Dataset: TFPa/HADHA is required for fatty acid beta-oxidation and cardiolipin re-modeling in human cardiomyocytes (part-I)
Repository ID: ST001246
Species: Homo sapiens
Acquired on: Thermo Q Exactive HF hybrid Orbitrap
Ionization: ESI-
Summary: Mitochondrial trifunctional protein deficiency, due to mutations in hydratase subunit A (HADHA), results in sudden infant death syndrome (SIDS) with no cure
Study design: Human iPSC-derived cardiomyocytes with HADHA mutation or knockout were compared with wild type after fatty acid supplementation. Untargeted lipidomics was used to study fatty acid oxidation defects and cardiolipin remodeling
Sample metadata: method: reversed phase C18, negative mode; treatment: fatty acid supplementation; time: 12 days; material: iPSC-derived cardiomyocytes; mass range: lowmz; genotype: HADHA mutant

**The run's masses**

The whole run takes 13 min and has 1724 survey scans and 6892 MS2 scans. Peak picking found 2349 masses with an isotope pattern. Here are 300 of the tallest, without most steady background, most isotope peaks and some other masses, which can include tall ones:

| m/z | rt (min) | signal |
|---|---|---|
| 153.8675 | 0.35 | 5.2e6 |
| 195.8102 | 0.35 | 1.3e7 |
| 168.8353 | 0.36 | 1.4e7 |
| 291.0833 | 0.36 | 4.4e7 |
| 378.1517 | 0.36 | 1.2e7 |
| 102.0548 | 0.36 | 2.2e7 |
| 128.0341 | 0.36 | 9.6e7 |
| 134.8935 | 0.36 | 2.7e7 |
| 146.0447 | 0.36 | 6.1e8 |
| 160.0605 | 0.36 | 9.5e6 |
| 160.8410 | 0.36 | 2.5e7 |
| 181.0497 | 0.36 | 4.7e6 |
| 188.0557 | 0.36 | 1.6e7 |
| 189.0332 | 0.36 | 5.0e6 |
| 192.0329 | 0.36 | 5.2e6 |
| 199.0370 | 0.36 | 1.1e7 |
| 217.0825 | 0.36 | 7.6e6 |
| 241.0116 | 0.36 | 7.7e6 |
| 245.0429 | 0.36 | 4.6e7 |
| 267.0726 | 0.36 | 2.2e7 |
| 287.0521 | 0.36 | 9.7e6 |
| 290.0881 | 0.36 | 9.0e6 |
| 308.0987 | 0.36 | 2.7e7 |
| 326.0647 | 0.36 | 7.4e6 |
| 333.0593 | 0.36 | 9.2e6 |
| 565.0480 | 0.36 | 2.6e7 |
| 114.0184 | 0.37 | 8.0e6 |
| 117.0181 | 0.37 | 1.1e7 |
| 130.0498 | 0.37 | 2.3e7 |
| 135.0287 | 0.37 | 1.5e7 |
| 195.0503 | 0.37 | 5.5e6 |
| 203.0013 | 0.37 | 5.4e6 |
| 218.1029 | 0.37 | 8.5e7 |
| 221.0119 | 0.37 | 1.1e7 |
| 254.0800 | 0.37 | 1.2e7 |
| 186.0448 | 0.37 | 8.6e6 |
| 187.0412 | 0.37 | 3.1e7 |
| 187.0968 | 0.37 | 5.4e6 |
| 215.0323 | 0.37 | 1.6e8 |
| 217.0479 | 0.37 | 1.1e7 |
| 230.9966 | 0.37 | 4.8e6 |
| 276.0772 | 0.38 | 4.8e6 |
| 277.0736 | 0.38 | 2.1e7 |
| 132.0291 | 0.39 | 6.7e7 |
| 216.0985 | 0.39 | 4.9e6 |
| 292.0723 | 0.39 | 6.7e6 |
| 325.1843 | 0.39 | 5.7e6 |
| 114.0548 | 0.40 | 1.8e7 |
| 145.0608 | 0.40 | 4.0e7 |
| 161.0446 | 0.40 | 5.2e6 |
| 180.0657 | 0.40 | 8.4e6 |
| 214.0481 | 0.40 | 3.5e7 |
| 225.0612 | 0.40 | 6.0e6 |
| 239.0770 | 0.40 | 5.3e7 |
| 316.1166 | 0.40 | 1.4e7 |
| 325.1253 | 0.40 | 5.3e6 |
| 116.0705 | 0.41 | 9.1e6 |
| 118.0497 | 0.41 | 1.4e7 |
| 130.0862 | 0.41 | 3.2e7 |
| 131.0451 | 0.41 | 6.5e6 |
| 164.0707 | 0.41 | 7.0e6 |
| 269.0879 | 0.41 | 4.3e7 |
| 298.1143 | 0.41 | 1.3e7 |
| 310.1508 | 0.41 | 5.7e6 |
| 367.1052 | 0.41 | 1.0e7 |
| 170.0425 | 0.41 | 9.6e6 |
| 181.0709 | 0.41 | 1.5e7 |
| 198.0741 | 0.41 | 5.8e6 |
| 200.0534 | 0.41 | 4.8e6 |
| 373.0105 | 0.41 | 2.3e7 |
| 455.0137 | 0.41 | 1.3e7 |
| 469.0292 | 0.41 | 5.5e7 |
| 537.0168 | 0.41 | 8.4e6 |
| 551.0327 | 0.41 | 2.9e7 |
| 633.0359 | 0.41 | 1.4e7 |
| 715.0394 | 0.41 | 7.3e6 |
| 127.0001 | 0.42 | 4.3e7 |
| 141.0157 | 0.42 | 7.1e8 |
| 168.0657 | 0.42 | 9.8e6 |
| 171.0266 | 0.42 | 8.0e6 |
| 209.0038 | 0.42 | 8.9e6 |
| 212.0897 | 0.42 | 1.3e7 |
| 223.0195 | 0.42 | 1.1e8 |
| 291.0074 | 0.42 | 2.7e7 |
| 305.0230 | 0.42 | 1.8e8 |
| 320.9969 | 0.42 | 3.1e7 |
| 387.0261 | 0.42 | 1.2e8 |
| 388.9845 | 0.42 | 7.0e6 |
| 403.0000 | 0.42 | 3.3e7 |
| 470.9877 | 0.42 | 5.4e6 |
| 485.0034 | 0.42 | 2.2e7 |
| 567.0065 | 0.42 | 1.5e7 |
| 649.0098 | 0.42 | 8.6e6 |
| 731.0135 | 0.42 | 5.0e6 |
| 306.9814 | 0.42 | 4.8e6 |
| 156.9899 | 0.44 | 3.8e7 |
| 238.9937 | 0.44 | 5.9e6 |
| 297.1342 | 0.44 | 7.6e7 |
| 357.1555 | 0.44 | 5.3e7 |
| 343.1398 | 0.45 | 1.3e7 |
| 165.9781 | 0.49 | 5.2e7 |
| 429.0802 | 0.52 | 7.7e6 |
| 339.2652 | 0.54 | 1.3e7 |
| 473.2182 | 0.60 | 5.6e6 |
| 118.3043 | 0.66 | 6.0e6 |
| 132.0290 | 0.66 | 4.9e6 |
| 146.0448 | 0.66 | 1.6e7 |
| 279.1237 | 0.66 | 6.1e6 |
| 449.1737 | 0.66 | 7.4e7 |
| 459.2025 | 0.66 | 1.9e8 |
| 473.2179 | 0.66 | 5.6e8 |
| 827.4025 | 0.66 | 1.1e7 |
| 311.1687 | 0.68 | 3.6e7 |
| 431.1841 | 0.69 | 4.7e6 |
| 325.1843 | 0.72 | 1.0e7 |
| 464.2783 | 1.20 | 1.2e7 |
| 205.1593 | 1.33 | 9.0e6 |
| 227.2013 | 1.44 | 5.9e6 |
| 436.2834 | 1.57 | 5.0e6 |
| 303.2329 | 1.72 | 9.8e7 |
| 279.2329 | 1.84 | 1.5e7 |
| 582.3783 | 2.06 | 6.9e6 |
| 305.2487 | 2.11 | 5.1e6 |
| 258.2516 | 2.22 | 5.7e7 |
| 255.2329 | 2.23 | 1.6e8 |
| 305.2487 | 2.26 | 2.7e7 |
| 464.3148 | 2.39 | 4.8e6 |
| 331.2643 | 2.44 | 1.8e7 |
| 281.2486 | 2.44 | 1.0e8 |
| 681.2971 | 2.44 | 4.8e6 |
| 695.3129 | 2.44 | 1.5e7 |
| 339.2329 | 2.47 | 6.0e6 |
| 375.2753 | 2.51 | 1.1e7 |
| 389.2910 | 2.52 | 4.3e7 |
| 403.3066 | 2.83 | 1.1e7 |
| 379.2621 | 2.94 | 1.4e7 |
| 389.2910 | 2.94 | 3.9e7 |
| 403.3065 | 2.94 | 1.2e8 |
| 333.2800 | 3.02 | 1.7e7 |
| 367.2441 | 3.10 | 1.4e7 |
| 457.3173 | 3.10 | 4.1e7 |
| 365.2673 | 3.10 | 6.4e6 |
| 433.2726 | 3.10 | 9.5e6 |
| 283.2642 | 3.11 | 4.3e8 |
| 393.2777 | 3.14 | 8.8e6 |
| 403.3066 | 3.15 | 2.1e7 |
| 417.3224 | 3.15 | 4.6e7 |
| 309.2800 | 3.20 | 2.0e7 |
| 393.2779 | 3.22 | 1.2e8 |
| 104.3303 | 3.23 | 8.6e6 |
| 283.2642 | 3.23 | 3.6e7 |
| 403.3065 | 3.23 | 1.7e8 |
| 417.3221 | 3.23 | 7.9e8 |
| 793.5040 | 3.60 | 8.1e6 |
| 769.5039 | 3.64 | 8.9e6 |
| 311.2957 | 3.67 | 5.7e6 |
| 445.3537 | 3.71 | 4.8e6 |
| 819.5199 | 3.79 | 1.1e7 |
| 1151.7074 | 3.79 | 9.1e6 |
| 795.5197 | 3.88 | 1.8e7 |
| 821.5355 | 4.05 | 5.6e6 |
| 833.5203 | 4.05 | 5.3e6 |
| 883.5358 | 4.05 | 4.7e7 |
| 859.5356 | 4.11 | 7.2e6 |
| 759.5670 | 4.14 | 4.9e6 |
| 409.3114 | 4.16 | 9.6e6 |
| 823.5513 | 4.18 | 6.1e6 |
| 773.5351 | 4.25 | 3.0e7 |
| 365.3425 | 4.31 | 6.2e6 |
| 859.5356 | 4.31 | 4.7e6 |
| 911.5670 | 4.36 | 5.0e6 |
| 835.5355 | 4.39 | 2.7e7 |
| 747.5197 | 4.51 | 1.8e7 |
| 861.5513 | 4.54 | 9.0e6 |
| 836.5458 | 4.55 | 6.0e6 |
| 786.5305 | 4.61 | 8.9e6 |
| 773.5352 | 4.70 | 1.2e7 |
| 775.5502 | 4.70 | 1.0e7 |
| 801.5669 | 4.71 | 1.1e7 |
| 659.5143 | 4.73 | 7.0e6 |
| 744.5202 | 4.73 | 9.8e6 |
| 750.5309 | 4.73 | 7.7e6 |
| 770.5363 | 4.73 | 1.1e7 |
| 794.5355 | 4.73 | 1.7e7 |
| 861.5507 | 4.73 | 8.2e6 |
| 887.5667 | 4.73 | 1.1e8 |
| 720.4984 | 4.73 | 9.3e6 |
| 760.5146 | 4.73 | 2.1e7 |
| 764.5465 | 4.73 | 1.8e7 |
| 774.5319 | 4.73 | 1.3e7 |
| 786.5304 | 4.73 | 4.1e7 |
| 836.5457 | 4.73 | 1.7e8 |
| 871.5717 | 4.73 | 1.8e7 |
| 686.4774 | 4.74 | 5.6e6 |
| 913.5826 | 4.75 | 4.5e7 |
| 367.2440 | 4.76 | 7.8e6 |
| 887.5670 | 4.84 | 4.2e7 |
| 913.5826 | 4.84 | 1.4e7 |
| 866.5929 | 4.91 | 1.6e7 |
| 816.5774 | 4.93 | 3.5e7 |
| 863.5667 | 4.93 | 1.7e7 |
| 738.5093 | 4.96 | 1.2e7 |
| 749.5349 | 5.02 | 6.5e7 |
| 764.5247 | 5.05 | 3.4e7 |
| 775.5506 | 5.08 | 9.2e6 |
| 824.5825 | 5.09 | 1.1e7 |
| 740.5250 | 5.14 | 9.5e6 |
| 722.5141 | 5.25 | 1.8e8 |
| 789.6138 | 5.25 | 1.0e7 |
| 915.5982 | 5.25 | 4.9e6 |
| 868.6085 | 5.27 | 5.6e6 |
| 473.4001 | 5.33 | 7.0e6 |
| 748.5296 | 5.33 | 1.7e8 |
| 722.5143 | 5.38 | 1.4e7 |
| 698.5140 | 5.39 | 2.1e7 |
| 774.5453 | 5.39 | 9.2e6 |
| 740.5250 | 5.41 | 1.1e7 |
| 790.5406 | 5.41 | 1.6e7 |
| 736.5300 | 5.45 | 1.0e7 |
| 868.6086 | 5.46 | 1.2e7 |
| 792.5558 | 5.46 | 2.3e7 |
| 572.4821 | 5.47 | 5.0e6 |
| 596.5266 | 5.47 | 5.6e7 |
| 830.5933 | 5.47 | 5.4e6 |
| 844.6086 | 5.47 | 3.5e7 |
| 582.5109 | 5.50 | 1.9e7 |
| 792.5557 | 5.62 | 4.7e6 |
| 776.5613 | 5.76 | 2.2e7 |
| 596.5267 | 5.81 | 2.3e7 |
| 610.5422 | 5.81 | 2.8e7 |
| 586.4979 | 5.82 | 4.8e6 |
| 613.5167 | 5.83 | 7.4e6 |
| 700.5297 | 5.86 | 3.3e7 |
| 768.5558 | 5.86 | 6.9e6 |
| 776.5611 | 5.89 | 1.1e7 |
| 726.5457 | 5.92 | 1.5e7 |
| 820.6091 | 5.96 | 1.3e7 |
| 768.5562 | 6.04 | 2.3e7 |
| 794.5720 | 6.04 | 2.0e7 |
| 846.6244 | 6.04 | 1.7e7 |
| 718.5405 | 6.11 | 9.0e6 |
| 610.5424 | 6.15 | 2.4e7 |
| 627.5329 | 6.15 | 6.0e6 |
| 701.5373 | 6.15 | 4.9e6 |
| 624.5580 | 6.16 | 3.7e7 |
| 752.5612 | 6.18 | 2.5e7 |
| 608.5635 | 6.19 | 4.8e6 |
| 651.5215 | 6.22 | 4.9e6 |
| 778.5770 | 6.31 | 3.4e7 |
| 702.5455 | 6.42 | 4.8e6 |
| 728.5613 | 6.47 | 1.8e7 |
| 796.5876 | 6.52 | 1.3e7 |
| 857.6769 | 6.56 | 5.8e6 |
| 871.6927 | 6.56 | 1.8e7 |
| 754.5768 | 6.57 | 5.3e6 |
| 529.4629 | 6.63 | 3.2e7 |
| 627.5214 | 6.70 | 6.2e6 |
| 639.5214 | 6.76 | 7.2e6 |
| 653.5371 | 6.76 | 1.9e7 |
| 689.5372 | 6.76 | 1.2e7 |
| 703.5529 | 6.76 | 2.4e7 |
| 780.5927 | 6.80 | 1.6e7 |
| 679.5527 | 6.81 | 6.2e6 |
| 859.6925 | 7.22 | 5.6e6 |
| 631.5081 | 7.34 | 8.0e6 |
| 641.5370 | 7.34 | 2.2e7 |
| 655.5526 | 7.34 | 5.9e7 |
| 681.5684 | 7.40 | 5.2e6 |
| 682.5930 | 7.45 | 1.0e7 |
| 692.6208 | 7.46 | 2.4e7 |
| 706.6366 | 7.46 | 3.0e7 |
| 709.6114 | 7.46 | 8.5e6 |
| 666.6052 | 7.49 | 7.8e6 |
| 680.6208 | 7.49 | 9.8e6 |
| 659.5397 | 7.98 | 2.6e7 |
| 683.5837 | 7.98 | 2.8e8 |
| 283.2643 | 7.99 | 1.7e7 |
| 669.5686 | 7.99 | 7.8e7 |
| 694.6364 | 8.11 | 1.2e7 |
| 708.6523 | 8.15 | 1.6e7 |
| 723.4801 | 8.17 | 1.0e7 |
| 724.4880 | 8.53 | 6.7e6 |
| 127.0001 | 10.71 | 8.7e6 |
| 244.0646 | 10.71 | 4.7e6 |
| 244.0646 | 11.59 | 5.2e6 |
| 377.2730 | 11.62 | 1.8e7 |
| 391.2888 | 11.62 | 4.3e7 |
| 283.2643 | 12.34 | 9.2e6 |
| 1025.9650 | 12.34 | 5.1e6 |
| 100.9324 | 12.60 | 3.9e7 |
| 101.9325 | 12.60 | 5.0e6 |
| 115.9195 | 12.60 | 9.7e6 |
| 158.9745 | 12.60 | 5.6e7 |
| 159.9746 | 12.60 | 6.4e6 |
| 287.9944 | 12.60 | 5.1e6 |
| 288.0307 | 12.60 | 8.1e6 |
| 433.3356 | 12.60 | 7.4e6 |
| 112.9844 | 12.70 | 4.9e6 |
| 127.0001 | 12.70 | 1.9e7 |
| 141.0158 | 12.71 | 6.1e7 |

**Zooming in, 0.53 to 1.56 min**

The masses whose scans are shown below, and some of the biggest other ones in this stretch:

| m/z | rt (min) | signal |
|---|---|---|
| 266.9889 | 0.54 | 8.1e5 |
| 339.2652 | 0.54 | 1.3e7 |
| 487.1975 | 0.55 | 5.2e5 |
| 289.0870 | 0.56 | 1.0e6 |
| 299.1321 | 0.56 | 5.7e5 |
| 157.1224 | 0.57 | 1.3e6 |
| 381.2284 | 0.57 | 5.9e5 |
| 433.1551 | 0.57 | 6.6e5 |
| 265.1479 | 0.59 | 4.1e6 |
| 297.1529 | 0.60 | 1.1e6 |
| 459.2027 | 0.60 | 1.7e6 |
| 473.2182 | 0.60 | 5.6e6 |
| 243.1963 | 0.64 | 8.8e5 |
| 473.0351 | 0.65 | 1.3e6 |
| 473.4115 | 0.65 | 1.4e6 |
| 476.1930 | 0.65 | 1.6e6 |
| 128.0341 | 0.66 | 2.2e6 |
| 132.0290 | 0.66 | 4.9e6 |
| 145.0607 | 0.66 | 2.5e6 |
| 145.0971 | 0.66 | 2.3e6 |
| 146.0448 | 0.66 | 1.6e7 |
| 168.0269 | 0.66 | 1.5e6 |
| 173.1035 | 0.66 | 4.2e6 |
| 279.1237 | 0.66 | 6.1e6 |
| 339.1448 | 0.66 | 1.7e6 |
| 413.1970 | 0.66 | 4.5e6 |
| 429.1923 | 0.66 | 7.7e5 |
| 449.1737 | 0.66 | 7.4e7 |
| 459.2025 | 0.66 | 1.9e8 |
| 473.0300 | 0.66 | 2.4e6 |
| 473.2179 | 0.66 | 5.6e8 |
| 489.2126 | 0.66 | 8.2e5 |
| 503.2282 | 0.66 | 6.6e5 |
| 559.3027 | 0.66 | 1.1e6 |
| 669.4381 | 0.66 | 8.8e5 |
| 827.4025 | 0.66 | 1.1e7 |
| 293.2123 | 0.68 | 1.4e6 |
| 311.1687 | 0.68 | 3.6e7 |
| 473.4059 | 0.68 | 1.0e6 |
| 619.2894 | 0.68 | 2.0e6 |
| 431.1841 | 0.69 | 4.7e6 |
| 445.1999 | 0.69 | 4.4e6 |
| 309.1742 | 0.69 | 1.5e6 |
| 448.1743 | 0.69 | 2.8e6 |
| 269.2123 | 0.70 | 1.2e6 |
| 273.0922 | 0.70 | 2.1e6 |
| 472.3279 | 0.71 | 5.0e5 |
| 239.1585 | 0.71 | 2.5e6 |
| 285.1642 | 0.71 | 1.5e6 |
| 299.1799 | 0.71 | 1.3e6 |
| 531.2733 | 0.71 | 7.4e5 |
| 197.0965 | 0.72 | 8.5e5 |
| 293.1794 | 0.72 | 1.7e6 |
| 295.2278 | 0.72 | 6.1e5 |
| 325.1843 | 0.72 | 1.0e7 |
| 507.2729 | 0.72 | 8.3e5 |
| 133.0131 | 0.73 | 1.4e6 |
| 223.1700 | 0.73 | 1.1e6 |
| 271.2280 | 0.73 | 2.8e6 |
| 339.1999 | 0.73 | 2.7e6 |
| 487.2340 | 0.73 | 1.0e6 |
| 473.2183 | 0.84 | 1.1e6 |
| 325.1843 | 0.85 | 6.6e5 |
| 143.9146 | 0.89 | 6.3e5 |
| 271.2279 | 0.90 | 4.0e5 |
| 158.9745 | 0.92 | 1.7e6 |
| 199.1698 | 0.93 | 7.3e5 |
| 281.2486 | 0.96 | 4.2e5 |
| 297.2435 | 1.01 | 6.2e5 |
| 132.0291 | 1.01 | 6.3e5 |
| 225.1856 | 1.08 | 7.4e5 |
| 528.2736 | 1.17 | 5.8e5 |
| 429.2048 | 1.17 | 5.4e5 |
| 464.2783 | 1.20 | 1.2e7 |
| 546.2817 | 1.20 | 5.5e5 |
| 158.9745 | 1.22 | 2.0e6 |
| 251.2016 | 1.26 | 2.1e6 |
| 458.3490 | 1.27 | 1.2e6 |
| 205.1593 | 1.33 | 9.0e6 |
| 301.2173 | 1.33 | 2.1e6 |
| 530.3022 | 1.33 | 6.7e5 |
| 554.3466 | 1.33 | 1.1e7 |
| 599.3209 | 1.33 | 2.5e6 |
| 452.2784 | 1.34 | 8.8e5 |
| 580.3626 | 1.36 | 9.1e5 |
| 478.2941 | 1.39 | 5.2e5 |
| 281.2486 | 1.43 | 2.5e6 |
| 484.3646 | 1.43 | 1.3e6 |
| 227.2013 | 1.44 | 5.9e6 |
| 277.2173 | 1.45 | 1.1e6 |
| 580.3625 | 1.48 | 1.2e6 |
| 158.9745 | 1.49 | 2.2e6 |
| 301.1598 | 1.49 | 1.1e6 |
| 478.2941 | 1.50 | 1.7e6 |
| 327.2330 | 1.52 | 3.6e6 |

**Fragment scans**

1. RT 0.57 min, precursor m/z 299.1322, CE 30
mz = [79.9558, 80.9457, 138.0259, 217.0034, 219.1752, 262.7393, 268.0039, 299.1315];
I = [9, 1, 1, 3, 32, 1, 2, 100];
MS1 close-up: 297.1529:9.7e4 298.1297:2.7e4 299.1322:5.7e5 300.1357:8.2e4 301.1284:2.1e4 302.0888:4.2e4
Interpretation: Tentative composition C15H21O6-. The selected precursor is its M+2 isotope peak.

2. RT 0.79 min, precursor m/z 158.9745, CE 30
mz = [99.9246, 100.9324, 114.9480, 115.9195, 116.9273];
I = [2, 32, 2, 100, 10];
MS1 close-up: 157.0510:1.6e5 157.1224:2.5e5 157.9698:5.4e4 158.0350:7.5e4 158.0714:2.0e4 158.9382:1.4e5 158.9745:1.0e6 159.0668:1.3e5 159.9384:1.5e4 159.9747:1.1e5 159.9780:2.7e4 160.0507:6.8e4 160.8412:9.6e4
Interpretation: Likely inorganic or metal-containing ion.

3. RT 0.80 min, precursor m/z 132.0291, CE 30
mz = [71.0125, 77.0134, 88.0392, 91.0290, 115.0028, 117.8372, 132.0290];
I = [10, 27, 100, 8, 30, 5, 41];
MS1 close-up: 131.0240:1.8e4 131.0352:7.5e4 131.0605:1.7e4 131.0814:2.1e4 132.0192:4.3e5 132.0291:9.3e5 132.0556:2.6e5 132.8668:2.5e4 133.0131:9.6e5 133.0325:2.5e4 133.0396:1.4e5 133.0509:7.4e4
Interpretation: Neutral losses: NH3 to 115.0028, CO2 to 88.0392.

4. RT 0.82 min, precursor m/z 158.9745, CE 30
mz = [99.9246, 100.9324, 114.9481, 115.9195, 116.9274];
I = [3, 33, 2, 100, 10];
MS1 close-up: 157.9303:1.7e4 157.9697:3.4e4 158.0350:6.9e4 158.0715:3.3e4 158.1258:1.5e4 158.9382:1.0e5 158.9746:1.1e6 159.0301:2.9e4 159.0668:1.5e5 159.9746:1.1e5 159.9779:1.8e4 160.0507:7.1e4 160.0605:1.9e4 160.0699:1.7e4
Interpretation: Likely inorganic or metal-containing ion.

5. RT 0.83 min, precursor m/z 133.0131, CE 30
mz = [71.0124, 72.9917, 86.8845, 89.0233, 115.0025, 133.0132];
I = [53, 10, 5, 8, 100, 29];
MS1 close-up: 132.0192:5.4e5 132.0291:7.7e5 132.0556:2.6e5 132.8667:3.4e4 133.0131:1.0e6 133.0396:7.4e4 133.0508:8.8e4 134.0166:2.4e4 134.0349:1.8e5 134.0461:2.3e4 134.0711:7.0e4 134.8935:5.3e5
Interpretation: Neutral losses: H2O to 115.0025, C2H4O2 to 72.9917.

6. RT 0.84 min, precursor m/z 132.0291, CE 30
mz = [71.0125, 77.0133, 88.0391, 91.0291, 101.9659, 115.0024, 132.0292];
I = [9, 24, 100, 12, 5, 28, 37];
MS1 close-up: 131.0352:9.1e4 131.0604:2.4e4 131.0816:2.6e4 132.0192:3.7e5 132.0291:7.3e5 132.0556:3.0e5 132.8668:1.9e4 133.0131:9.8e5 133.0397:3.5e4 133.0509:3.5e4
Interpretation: Neutral losses: NH3 to 115.0024, CO2 to 88.0391.

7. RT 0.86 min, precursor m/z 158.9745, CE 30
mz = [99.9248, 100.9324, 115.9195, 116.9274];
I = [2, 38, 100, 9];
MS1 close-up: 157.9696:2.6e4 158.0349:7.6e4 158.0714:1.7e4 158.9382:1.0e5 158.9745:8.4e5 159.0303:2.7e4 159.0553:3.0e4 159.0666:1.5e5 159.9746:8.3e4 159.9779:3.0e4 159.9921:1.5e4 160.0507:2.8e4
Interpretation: Likely inorganic or metal-containing ion.

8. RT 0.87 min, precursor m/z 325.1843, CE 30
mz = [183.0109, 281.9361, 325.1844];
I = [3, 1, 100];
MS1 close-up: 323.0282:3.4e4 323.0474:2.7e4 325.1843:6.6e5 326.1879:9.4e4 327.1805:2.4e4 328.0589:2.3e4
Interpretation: The ion is C18H29O3S-. A better scan would help confirm this.

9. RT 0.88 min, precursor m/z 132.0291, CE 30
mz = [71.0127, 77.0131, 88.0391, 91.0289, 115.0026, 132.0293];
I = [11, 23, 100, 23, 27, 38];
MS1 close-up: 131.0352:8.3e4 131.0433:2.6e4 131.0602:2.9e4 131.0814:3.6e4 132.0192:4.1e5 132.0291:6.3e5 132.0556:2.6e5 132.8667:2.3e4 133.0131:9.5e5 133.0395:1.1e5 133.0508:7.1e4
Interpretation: Neutral losses: CO2 to 88.0391. The spectrum may be mixed.

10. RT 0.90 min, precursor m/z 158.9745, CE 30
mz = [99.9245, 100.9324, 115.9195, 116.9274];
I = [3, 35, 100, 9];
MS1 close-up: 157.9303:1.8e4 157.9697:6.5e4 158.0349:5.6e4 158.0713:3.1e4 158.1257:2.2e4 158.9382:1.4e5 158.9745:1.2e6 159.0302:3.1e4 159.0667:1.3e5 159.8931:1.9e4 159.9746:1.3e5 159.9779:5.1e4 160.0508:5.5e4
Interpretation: Likely inorganic or metal-containing ion.

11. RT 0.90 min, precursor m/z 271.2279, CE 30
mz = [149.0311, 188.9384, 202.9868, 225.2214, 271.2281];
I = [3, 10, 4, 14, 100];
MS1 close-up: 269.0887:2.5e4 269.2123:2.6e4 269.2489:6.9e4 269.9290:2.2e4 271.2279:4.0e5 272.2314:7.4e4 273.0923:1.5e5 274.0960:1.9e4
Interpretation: The ion is C16H31O3-.

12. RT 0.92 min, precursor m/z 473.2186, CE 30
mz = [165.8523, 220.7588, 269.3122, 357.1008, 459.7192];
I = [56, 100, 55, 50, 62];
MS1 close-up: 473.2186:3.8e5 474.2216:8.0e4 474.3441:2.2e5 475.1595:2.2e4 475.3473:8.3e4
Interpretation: Tentative composition C26H33O8-. Some main peaks are unassigned, so the spectrum may be mixed.

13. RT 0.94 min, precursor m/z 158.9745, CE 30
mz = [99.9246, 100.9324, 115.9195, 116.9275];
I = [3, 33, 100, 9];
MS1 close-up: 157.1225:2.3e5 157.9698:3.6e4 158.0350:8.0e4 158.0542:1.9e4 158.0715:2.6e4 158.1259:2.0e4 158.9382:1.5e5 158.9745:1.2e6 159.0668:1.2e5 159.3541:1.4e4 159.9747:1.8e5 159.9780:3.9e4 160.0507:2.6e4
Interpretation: Likely inorganic or metal-containing ion.

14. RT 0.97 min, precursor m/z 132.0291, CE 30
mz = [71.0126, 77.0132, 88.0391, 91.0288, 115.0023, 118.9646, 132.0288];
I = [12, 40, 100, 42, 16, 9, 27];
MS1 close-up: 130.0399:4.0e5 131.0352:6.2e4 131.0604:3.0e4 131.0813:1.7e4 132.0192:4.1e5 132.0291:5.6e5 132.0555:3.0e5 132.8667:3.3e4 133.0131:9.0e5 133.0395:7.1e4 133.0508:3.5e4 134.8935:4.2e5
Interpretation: Neutral losses: CO2 to 88.0391. The spectrum may be mixed.

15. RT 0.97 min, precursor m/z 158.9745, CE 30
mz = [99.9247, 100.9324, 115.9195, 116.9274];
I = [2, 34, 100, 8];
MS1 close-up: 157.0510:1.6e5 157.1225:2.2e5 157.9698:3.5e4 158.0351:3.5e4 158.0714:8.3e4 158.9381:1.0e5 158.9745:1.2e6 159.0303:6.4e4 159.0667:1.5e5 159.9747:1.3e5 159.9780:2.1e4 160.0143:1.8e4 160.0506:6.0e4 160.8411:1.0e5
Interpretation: Likely inorganic or metal-containing ion.

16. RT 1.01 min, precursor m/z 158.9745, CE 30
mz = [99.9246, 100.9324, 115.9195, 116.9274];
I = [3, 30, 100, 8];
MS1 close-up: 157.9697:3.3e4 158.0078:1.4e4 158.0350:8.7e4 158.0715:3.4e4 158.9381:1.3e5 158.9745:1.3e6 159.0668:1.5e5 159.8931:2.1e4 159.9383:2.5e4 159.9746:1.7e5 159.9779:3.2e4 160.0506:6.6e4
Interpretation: Likely inorganic or metal-containing ion.

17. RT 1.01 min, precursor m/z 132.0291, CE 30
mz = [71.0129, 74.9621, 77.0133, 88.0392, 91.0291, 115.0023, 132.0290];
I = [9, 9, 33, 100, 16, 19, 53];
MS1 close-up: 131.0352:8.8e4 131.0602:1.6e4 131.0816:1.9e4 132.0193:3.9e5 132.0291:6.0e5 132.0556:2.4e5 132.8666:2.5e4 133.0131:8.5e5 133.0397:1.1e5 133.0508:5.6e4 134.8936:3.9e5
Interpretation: Neutral losses: CO2 to 88.0392. The spectrum may be mixed.

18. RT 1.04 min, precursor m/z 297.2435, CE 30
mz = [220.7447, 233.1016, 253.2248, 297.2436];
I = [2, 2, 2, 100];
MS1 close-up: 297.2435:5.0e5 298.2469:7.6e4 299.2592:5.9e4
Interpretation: The ion is C18H33O3-. A better scan would help confirm this.

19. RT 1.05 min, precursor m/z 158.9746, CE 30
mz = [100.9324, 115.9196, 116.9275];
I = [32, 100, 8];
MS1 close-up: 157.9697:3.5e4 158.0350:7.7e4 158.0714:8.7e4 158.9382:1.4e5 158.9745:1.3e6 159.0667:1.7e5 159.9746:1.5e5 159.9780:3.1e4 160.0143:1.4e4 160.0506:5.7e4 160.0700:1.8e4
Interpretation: Likely inorganic or metal-containing ion.

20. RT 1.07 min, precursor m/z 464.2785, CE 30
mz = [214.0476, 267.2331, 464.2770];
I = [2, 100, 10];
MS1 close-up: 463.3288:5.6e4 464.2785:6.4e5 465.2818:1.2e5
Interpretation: Tentatively the lipid LPE 17:1 (C22H44NO7P, [M-H]-).
Fragment ions:
  m/z 464.2770 C22H43NO7P- (precursor)
  m/z 267.2331 C17H31O2- (C5H12NO5P lost)

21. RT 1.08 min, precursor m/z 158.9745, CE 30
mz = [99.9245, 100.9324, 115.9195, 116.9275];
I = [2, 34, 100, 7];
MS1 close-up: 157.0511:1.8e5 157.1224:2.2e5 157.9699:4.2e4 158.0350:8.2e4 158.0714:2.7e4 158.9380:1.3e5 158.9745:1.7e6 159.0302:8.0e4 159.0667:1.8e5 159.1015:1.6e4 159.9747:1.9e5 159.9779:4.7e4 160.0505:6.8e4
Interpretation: Likely inorganic or metal-containing ion.

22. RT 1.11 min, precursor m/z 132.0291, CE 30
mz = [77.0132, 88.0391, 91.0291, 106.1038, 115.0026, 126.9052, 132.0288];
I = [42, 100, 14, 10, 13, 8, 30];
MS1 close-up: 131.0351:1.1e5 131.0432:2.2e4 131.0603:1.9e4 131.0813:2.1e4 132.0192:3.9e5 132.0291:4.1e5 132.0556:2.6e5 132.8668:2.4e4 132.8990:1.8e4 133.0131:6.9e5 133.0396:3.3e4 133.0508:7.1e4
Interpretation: Neutral losses: CO2 to 88.0391. The spectrum may be mixed.

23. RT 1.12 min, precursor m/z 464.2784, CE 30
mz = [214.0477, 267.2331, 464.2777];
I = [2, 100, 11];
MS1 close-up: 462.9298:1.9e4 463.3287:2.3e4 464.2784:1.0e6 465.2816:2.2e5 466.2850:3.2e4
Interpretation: Probably LPE 17:1, C22H44NO7P, as [M-H]-.
Fragment ions:
  m/z 464.2777 C22H43NO7P- (precursor)
  m/z 267.2331 C17H31O2- (C5H12NO5P lost)

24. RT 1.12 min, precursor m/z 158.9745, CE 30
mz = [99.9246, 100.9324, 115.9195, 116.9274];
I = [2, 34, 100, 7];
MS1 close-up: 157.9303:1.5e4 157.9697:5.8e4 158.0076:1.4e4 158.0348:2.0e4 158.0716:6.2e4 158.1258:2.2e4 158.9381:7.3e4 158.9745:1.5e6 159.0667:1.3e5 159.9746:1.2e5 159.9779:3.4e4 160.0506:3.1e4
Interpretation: Likely inorganic or metal-containing ion.

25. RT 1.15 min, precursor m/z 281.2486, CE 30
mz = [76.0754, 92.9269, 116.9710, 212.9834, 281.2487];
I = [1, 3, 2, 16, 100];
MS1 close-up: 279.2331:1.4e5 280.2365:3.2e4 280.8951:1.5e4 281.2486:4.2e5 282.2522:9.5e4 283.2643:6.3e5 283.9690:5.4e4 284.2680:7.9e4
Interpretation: Likely inorganic or metal-containing ion. A better scan would help confirm this.

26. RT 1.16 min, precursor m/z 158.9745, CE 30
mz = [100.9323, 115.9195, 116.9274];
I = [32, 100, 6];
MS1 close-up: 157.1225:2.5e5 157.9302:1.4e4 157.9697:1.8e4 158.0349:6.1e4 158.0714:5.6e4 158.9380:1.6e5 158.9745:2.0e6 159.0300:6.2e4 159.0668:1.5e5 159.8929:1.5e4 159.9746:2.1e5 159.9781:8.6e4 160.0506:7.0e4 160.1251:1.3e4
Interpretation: Likely inorganic or metal-containing ion.

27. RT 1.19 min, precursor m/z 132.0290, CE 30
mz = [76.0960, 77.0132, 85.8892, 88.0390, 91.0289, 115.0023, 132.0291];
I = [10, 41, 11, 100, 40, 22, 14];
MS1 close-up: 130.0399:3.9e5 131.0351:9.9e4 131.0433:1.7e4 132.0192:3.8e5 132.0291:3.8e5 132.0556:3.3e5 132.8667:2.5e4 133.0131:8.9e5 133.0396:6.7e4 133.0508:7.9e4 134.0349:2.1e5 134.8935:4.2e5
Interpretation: Neutral losses: CO2 to 88.0390. The spectrum may be mixed.

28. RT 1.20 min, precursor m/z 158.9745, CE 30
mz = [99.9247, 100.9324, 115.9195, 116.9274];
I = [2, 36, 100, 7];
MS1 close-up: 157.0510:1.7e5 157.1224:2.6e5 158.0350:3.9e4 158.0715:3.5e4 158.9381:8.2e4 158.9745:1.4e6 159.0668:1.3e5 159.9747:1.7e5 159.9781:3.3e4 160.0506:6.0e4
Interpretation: Likely inorganic or metal-containing ion.

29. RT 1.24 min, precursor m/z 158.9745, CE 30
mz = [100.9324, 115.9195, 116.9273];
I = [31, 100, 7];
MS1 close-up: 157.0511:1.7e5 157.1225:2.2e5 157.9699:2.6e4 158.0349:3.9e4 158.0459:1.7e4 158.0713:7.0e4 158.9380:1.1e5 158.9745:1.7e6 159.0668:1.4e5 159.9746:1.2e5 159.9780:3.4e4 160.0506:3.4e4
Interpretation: Likely inorganic or metal-containing ion.

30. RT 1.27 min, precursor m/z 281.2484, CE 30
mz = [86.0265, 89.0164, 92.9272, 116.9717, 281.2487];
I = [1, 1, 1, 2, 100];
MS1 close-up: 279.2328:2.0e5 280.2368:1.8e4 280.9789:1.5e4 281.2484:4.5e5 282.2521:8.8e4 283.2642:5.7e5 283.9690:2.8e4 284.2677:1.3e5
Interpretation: Likely inorganic or metal-containing ion. A better scan would help confirm this.

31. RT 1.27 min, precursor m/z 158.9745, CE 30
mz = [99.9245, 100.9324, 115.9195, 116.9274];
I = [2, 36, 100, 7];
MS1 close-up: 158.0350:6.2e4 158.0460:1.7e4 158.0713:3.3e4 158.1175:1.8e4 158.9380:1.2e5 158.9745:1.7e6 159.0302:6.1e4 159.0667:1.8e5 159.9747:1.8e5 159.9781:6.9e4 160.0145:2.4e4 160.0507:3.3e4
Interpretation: Likely inorganic or metal-containing ion.

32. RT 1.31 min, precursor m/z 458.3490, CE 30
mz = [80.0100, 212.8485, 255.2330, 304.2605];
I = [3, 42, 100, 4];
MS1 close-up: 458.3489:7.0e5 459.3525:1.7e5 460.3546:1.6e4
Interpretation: Tentative composition C25H48NO6-.
Fragment ions:
  m/z 255.2330 C16H31O2-

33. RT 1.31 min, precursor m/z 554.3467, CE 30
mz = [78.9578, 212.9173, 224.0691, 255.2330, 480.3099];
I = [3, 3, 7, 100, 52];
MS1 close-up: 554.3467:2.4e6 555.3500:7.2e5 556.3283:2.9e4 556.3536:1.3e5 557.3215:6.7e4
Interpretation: Probably LPC 16:0, C24H50NO7P, as [M+CH3COO]-.
Fragment ions:
  m/z 480.3099 C23H47NO7P- (C3H6O2 lost)
  m/z 255.2330 C16H31O2-
  m/z 224.0691 C7H15NO5P-

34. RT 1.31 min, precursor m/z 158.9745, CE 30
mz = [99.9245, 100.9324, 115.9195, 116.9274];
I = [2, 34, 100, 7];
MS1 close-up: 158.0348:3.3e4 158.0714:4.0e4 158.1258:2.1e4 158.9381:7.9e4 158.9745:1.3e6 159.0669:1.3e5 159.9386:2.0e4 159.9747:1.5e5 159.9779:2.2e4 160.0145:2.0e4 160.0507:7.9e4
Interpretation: Likely inorganic or metal-containing ion.

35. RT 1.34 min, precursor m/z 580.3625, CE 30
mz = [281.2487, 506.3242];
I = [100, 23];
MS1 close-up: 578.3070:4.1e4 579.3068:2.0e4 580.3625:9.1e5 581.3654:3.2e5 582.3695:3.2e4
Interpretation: Tentatively the lipid LPC 18:1 (C26H52NO7P, [M+CH3COO]-). A better scan would help confirm this.
Fragment ions:
  m/z 506.3242 C25H49NO7P- (C3H6O2 lost)
  m/z 281.2487 C18H33O2-

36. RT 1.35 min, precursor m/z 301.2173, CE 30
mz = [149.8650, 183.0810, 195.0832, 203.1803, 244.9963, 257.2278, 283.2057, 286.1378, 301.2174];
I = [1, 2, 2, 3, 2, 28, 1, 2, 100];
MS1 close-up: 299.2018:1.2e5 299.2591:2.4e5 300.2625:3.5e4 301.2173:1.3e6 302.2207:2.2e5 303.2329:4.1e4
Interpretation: Tentative composition C20H29O2-.
Fragment ions:
  m/z 301.2174 C20H29O2- (precursor)
  m/z 257.2278 C19H29- (CO2 lost)
  m/z 203.1803 C15H23- (C5H6O2 lost)

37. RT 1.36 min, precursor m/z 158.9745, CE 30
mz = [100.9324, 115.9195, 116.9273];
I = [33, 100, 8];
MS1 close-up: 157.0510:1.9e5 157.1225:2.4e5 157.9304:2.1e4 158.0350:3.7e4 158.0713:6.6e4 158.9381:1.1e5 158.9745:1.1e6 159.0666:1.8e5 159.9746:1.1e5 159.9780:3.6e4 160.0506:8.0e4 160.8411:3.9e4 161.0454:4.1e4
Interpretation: Likely inorganic or metal-containing ion.

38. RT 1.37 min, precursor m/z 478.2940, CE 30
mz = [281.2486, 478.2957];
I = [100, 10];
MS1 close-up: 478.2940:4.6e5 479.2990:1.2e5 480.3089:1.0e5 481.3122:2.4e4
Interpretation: Tentatively the lipid LPE 18:1 (C23H46NO7P, [M-H]-).
Fragment ions:
  m/z 478.2957 C23H45NO7P- (precursor)
  m/z 281.2486 C18H33O2- (C5H12NO5P lost)

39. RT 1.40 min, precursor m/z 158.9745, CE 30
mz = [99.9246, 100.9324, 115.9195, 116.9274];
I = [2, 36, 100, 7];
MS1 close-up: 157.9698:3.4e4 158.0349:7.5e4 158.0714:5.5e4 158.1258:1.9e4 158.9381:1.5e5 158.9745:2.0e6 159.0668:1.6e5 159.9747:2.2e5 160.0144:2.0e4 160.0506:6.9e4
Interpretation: Likely inorganic or metal-containing ion.

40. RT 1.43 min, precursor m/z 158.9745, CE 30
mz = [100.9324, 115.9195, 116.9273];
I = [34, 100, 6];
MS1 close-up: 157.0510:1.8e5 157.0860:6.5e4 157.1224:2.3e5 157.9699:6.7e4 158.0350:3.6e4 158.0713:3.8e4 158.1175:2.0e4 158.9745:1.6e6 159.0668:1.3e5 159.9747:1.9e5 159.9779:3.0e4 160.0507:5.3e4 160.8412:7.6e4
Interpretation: Likely inorganic or metal-containing ion.

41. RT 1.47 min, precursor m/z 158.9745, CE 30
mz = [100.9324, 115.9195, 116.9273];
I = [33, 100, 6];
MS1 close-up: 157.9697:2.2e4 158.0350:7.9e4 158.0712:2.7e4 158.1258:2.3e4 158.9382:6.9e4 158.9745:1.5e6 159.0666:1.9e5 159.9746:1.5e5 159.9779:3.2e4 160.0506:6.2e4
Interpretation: Likely inorganic or metal-containing ion.

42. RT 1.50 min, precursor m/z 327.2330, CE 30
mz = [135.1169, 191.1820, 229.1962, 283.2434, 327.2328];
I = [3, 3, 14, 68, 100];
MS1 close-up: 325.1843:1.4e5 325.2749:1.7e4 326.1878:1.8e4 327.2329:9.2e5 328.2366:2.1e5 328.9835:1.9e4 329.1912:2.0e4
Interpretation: Tentatively the lipid FA 22:6 (C22H32O2, [M-H]-).
Fragment ions:
  m/z 327.2328 C22H31O2- (precursor)
  m/z 283.2434 C21H31- (CO2 lost)
  m/z 229.1962 C17H25- (C5H6O2 lost)

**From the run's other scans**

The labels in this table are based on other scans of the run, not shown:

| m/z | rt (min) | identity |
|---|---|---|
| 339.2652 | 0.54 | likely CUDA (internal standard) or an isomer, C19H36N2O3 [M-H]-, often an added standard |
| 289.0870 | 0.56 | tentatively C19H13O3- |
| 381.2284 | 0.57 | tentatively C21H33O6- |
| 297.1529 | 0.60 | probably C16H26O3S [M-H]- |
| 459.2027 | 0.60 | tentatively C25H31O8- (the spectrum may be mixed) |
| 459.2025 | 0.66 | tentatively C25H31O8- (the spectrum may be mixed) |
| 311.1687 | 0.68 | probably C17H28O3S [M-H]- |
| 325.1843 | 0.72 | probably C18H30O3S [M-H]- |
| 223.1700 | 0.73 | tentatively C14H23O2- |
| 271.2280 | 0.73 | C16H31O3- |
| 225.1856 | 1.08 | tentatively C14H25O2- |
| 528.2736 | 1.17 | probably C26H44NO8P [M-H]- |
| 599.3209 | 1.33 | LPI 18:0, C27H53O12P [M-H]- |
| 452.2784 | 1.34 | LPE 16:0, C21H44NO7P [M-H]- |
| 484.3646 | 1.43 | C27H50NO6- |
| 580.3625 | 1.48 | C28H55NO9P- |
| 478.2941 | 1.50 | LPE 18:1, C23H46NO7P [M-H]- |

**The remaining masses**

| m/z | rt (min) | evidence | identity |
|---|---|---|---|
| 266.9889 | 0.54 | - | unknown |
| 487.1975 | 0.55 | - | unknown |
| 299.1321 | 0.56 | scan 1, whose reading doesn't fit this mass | unknown |
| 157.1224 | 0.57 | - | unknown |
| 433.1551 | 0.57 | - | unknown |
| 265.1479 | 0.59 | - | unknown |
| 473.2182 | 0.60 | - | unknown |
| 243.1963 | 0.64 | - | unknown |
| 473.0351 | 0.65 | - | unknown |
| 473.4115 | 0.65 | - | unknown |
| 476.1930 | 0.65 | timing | probably [M+NO3]- of the molecule that gives 459.2025 (tentatively C24H30O6) |
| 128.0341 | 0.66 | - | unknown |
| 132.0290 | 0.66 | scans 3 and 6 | unknown |
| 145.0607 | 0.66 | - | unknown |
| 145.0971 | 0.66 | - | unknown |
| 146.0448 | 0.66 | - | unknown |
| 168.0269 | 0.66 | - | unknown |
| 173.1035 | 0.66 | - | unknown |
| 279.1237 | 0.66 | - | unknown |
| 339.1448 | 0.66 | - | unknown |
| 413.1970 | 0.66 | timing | probably [M-H]- of the molecule that gives 459.2025 (tentatively C24H30O6) |
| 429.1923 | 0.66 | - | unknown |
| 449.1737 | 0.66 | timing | probably [M+Cl]- of the molecule that gives 459.2025 (tentatively C24H30O6) |
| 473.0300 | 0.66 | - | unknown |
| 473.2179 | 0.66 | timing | probably [M+CH3COO]- of the molecule that gives 459.2025 (tentatively C24H30O6) |
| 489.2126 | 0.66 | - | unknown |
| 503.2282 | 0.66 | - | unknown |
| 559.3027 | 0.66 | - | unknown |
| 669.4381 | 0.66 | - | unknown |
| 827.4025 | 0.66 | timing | probably [2M-H]- of the molecule that gives 459.2025 (tentatively C24H30O6) |
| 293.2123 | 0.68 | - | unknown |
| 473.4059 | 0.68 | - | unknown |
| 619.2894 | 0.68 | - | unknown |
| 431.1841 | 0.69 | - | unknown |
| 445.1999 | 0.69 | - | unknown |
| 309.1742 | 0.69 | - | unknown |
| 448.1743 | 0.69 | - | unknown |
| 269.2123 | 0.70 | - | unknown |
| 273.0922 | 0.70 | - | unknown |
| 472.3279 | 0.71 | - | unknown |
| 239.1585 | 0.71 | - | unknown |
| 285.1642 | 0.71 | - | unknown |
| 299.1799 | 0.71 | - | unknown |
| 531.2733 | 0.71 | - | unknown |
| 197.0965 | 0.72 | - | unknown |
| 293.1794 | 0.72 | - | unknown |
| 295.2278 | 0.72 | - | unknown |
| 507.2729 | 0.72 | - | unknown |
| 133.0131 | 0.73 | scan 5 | unknown |
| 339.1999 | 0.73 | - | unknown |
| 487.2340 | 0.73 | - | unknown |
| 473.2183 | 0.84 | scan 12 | tentatively C26H33O8- (the spectrum may be mixed) |
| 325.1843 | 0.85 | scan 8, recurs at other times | probably C18H29O3S- (perhaps background, or a peak's tail) |
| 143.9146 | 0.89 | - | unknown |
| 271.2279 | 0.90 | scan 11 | probably C16H31O3- |
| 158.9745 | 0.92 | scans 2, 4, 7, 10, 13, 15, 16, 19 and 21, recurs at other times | probably an inorganic or metal-containing ion (perhaps background, or a peak's tail) |
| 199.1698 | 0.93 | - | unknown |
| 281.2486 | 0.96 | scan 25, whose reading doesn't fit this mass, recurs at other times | unknown (perhaps background, or a peak's tail) |
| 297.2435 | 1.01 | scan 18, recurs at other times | probably C18H33O3- (perhaps background, or a peak's tail) |
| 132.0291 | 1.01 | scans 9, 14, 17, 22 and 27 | unknown |
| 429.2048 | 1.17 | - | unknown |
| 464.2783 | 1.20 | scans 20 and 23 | likely LPE 17:1, C22H44NO7P [M-H]-, often an added standard |
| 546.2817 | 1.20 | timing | probably [M-H+CH3COONa]- of the molecule that gives 464.2783 (likely LPE 17:1), often an added standard |
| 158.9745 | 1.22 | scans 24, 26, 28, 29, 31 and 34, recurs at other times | probably an inorganic or metal-containing ion (perhaps background, or a peak's tail) |
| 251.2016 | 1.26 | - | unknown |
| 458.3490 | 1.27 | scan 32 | tentatively C25H48NO6- |
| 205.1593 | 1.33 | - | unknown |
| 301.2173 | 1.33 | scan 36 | tentatively C20H29O2- |
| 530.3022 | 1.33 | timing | probably [M+Cl]- of the molecule that gives 554.3466 (likely LPC 16:0) |
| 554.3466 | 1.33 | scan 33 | likely LPC 16:0, C24H50NO7P [M+CH3COO]- |
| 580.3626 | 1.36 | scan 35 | tentatively LPC 18:1, C26H52NO7P [M+CH3COO]- |
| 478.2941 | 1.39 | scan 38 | tentatively LPE 18:1, C23H46NO7P [M-H]- |
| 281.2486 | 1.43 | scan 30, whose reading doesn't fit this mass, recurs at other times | unknown (perhaps background, or a peak's tail) |
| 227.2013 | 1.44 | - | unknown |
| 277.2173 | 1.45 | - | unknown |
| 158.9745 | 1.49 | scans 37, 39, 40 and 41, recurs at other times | probably an inorganic or metal-containing ion (perhaps background, or a peak's tail) |
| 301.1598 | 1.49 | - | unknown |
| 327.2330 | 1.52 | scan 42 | tentatively FA 22:6, C22H32O2 [M-H]- |

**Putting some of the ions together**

- At 0.66 min, 6 masses probably come from one molecule, C24H30O6: 459.2025 [M+HCOO]-, 413.1970 [M-H]-, 473.2179 [M+CH3COO]-, 449.1737 [M+Cl]-, 476.1930 [M+NO3]- and 827.4025 [2M-H]-.
- At 1.20 min, 2 masses probably come from one molecule, likely LPE 17:1 (C22H44NO7P), often an added standard: 464.2783 [M-H]- and 546.2817 [M-H+CH3COONa]-.
- At 1.33 min, 2 masses probably come from one molecule, likely LPC 16:0 (C24H50NO7P): 554.3466 [M+CH3COO]- and 530.3022 [M+Cl]-.